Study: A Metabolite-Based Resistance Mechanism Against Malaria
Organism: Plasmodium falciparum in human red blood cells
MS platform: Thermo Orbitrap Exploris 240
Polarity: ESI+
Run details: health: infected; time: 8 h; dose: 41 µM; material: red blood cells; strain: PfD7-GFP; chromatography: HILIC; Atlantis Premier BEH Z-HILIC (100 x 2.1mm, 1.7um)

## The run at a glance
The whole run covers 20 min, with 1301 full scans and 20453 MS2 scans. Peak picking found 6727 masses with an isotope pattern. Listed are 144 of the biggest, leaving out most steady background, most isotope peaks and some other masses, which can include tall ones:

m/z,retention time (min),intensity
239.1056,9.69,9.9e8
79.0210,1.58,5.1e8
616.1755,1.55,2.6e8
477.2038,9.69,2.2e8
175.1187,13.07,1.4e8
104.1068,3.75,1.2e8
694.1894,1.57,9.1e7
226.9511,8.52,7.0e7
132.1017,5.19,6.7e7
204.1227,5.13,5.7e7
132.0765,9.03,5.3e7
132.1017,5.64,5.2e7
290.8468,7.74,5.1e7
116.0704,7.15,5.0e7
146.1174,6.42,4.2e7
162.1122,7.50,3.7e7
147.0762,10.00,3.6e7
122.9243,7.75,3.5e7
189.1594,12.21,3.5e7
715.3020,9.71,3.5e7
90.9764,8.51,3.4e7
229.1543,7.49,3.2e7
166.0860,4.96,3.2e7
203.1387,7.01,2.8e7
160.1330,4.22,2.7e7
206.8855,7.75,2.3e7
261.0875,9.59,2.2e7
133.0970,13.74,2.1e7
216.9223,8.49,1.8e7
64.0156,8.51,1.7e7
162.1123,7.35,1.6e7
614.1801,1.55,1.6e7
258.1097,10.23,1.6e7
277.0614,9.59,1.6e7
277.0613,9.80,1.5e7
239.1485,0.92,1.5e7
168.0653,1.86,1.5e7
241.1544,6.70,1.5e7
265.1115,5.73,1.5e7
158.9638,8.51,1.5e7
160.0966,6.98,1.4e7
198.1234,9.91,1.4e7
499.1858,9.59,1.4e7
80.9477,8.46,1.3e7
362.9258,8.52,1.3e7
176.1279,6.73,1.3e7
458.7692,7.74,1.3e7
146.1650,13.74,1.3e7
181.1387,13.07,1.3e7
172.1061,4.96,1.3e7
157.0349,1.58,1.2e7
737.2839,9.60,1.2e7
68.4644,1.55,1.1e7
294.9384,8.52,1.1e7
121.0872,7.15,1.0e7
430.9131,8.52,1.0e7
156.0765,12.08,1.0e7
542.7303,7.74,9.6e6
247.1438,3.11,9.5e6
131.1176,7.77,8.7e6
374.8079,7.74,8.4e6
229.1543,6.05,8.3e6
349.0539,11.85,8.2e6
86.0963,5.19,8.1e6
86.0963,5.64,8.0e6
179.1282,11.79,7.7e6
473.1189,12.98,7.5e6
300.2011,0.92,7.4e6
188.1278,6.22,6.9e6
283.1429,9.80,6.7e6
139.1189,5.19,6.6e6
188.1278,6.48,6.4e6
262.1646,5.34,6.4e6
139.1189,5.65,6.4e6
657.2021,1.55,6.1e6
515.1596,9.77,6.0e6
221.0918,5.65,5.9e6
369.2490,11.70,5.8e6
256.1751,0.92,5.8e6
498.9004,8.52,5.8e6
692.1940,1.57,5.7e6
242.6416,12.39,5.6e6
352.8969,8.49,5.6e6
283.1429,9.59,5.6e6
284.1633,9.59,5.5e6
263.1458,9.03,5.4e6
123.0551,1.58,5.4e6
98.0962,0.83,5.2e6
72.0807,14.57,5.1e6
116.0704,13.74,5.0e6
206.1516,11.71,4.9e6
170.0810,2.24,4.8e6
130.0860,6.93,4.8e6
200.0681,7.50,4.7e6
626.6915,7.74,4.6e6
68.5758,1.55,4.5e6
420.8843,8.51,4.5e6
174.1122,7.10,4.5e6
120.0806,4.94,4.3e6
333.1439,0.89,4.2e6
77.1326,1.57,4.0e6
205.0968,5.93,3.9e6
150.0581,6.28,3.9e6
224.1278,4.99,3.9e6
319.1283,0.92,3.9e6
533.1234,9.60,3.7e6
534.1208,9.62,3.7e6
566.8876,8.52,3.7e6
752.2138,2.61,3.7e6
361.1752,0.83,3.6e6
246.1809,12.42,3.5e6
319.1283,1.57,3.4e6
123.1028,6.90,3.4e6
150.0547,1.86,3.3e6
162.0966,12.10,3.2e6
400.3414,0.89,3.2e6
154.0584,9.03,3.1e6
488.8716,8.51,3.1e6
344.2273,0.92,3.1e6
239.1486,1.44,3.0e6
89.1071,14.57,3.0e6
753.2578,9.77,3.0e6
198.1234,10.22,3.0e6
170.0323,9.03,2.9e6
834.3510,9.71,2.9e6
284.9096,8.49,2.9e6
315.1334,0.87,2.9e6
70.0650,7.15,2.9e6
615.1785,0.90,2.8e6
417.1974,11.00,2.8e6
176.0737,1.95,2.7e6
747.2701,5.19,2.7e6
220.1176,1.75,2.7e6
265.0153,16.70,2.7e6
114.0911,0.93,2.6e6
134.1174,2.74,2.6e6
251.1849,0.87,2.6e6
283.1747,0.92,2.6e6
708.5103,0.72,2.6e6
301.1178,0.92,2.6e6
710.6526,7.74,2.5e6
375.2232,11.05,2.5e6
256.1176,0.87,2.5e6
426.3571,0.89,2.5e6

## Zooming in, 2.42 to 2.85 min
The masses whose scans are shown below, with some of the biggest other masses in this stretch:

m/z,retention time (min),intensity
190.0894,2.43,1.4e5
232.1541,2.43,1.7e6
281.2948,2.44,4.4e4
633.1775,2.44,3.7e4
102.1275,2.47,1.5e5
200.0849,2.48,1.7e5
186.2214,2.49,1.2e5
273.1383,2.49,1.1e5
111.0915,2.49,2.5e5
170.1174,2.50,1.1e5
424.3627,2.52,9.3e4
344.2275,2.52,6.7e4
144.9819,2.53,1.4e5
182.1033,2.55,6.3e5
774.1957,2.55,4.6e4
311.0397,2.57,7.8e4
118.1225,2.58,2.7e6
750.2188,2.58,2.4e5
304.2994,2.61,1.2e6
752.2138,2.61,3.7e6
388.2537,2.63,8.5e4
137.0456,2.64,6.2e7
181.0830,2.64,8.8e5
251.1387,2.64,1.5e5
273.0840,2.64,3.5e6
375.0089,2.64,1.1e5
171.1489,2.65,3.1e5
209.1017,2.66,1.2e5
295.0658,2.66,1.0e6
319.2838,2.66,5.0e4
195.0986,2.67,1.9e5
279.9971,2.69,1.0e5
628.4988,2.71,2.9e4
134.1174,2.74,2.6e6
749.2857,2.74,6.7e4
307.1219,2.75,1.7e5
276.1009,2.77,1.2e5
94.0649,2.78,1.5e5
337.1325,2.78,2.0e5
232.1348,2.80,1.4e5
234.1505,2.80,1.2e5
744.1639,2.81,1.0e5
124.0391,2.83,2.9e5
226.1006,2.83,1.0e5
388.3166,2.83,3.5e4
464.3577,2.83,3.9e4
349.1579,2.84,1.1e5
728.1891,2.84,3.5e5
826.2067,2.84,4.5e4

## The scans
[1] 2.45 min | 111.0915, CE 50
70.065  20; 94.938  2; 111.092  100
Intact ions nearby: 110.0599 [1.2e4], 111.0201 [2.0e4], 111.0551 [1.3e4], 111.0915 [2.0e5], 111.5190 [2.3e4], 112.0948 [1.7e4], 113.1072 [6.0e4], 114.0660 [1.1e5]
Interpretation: The ion is C6H11N2+. This scan alone may not settle the call.
Peak formulas, by exact mass:
  m/z 70.065 C4H8N+
  m/z 111.092 C6H11N2+ (precursor)

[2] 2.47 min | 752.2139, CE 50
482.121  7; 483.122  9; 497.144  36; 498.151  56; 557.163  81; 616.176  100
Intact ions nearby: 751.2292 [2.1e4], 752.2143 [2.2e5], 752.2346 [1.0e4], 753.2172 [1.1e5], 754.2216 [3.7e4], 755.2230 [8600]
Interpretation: Tentative formulas, best first: C32H38N3O18+ 0.53. Top candidate: [M+H]+ of C32H37N3O18. Assuming C32H38N3O18+: peaks explained: 616.176 C28H30N3O13+, 498.151 C24H24N3O9+, 497.144 C26H25O10+.

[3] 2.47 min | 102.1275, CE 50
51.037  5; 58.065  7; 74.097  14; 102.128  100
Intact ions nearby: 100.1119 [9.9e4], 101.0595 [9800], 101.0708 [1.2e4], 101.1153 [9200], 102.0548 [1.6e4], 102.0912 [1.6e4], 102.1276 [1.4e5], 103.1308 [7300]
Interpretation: Likely formula C6H15N ([M+H]+, ion C6H16N+).
Peak formulas, by exact mass:
  m/z 58.065 C3H8N+
  m/z 74.097 C4H12N+
  m/z 102.128 C6H16N+ (precursor)
Possible structures for C6H15N [M+H]+ (probability):
  Triethylamine, CCN(CC)CC (0.41)
  hexylamine, CCCCCCN (0.18)
  methanidyl(pentan-2-yl)azanium, [CH2-][NH2+]C(C)CCC (0.06)
  other (0.35)

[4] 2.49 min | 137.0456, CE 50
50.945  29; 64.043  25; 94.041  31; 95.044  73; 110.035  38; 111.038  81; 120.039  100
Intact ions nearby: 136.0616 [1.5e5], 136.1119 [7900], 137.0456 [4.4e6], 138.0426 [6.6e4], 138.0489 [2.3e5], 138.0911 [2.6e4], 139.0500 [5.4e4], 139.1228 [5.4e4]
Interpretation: Best ion formula, uncertain: C5H5N4O+. Much of the strong signal is not assigned to this ion.

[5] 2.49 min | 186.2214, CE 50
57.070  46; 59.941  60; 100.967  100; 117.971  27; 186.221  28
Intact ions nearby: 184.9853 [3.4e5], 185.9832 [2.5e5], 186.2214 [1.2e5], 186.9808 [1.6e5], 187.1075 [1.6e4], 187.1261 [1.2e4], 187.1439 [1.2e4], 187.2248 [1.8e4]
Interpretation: Best ion formula, uncertain: C12H28N+. Much of the strong signal is not assigned to this ion. The spectrum may be mixed.

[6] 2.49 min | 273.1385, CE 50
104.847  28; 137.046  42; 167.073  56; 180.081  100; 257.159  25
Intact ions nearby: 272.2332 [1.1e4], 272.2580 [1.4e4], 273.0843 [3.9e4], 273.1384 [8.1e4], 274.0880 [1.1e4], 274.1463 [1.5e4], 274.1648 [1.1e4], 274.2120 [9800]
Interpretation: Best ion formula, uncertain: C19H17N2+. This scan alone may not settle the call.
Peak formulas, by exact mass:
  m/z 167.073 C12H9N+•
  m/z 180.081 C13H10N+
Possible structures for C19H16N2 [M+H]+ (probability):
  N,N'-diphenylbenzenecarboximidamide, c1ccc(N=C(Nc2ccccc2)c2ccccc2)cc1 (0.22)
  N-(benzhydrylideneamino)aniline, c1ccc(NN=C(c2ccccc2)c2ccccc2)cc1 (0.04)
  other (0.74)

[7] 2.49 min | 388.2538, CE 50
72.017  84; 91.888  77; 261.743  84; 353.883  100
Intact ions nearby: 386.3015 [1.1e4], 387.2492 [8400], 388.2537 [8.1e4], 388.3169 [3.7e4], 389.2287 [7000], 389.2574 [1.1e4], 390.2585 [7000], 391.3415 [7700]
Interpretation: Best ion formula, uncertain: C16H38NO9+. This scan alone may not settle the call. Much of the strong signal is not assigned to this ion.

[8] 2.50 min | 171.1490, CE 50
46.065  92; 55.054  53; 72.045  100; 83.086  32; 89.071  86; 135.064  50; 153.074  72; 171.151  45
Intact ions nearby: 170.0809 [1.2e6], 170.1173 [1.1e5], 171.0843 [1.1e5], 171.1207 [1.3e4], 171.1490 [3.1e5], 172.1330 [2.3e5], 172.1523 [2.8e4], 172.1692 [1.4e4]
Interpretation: Likely formula C9H18N2O ([M+H]+, ion C9H19N2O+).
Peak formulas, by exact mass:
  m/z 46.065 C2H8N+
  m/z 55.054 C4H7+
  m/z 72.045 C3H6NO+
  m/z 83.086 C6H11+
  m/z 89.071 C3H9N2O+
  m/z 171.151 C9H19N2O+ (precursor)
Possible structures for C9H18N2O [M+H]+ (probability):
  3-Cyclohexyl-1,1-dimethylurea, CN(C)C(=O)NC1CCCCC1 (0.24)
  other (0.76)

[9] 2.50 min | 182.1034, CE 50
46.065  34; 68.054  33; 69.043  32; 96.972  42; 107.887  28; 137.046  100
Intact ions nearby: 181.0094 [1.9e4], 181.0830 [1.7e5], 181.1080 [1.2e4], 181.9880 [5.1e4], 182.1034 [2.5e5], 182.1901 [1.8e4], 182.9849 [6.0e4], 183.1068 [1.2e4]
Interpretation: The ion is C7H12N5O+. This scan alone may not settle the call.

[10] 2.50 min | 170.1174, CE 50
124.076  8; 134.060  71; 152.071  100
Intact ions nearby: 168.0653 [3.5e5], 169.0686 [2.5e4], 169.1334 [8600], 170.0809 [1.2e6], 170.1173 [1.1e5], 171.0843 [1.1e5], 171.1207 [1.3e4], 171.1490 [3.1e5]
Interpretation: Best ion formula, uncertain: C9H16NO2+. This scan alone may not settle the call. Much of the strong signal is not assigned to this ion. The spectrum may be mixed.

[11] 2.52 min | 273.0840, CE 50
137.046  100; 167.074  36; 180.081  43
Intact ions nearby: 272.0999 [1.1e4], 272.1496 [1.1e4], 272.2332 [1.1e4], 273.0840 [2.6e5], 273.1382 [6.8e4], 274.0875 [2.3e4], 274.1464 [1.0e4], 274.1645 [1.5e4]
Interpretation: Elutes with scan 4, and together they fit one molecule, C5H4N4O, as [M+H]+ there and [2M+H]+ here. The ion is then C10H9N8O2+.
Peak formulas, by exact mass:
  m/z 137.046 C5H5N4O+

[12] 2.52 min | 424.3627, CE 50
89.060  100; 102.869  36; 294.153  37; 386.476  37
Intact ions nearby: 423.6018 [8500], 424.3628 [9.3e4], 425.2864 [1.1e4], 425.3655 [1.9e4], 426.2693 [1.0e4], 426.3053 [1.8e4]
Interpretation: Tentatively Laureth-5, CCCCCCCCCCCCOCCOCCOCCOCCOCCO or a related isomer (C22H46O6, [M+NH4]+). Much of the strong signal is not assigned to this ion.

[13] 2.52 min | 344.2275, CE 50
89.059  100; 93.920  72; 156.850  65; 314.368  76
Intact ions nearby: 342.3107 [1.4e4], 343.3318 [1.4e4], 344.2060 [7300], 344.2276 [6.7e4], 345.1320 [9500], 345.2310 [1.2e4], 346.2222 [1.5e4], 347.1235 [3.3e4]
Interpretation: Likely heptaethylene glycol, OCCOCCOCCOCCOCCOCCOCCO (C14H30O8, [M+NH4]+). Much of the strong signal is not assigned to this ion.

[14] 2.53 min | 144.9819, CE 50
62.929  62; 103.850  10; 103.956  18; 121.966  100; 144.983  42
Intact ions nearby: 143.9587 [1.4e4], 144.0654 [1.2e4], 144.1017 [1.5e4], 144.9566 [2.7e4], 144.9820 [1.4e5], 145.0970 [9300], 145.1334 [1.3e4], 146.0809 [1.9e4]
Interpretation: Reads as inorganic or metal-containing ion.

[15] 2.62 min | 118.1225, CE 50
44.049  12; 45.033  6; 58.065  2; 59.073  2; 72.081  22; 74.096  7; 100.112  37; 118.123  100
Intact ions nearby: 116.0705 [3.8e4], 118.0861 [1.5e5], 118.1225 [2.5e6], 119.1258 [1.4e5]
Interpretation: [M+H]+ of N,N-Diethylethanolamine (C6H15NO); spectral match. CCN(CC)CCO.
Peak formulas, by exact mass:
  m/z 44.049 C2H6N+
  m/z 45.033 C2H5O+
  m/z 72.081 C4H10N+
  m/z 74.096 C4H12N+
  m/z 100.112 C6H14N+
  m/z 118.123 C6H16NO+ (precursor)

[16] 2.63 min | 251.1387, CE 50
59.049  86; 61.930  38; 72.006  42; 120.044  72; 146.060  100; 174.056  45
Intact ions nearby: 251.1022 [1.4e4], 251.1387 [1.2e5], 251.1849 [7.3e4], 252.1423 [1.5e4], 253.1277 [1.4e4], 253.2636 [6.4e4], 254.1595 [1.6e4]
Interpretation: The ion is C13H19N2O3+. Class: Benzene and substituted derivatives.
Peak formulas, by exact mass:
  m/z 59.049 C3H7O+
  m/z 120.044 C7H6NO+
  m/z 146.060 C9H8NO+
  m/z 174.056 C10H8NO2+
Possible structures for C13H18N2O3 [M+H]+ (probability):
  2-(2-methoxypropanoylamino)-N,N-dimethylbenzamide, COC(C)C(=O)Nc1ccccc1C(=O)N(C)C (0.15)
  other (0.85)

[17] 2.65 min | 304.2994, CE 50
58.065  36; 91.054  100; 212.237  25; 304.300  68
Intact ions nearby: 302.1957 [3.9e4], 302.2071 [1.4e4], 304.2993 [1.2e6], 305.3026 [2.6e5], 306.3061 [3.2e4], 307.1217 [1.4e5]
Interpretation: The ion is C21H38N+. Class: Benzene and substituted derivatives.
Peak formulas, by exact mass:
  m/z 58.065 C3H8N+
  m/z 91.054 C7H7+
  m/z 212.237 C14H30N+
  m/z 304.300 C21H38N+ (precursor)

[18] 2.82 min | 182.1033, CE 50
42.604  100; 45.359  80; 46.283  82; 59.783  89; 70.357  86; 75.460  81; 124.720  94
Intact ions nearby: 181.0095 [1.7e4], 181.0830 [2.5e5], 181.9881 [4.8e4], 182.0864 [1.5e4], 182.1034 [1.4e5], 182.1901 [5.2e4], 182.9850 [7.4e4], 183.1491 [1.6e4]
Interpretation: Best ion formula, uncertain: C7H12N5O+. This scan alone may not settle the call. Much of the strong signal is not assigned to this ion.

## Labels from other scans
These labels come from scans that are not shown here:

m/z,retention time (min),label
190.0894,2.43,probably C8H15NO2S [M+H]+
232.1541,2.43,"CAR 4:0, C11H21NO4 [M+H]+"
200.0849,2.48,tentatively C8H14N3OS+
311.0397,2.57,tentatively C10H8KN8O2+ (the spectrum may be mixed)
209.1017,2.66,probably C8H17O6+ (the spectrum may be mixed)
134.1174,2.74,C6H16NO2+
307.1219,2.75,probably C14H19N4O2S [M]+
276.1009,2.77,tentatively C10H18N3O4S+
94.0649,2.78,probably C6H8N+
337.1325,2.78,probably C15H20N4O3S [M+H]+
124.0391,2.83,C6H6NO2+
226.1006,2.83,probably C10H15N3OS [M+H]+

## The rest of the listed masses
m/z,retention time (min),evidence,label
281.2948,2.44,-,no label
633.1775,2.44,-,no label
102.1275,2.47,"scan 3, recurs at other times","probably C6H15N [M+H]+ (perhaps background, or a peak's tail)"
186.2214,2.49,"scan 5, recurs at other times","tentatively C12H28N+ (the spectrum may be mixed) (perhaps background, or a peak's tail)"
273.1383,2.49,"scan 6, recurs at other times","tentatively C19H17N2+ (perhaps background, or a peak's tail)"
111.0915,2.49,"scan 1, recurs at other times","probably C6H11N2+ (perhaps background, or a peak's tail)"
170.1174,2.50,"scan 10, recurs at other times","tentatively C9H16NO2+ (the spectrum may be mixed) (perhaps background, or a peak's tail)"
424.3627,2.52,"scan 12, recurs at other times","tentatively Laureth-5 or an isomer, C22H46O6 [M+NH4]+ (the spectrum may be mixed), usually a lab contaminant (perhaps background, or a peak's tail)"
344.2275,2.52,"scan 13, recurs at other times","likely heptaethylene glycol, C14H30O8 [M+NH4]+ (the spectrum may be mixed), usually a lab contaminant (perhaps background, or a peak's tail)"
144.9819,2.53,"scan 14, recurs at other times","probably an inorganic or metal-containing ion (perhaps background, or a peak's tail)"
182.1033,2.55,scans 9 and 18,probably C7H12N5O+
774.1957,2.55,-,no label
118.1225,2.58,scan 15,"putatively N,N-Diethylethanolamine, C6H15NO [M+H]+, usually a lab contaminant"
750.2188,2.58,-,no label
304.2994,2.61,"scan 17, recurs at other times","C21H38N+ (perhaps background, or a peak's tail)"
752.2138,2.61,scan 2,no label
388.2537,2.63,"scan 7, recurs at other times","tentatively C16H38NO9+ (the spectrum may be mixed) (perhaps background, or a peak's tail)"
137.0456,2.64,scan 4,"tentatively C5H5N4O+ (the spectrum may be mixed), which with 273.0840 and 295.0658 fits [M+H]+ of C5H4N4O"
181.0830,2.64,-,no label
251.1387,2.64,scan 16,C13H19N2O3+
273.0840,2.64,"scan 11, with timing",probably [2M+H]+ of the molecule that gives 137.0456 (tentatively C5H4N4O)
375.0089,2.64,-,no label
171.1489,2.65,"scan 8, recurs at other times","probably C9H18N2O [M+H]+ (perhaps background, or a peak's tail)"
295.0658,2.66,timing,probably [2M+Na]+ of the molecule that gives 137.0456 (tentatively C5H4N4O)
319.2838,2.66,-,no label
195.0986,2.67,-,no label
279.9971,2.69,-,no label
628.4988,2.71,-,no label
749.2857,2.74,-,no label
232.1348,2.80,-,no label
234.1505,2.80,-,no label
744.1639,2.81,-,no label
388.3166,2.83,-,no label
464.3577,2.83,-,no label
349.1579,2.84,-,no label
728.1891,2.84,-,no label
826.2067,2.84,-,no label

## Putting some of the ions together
- At 2.64 min, 3 masses probably come from one molecule, C5H4N4O: 137.0456 [M+H]+, 273.0840 [2M+H]+ and 295.0658 [2M+Na]+.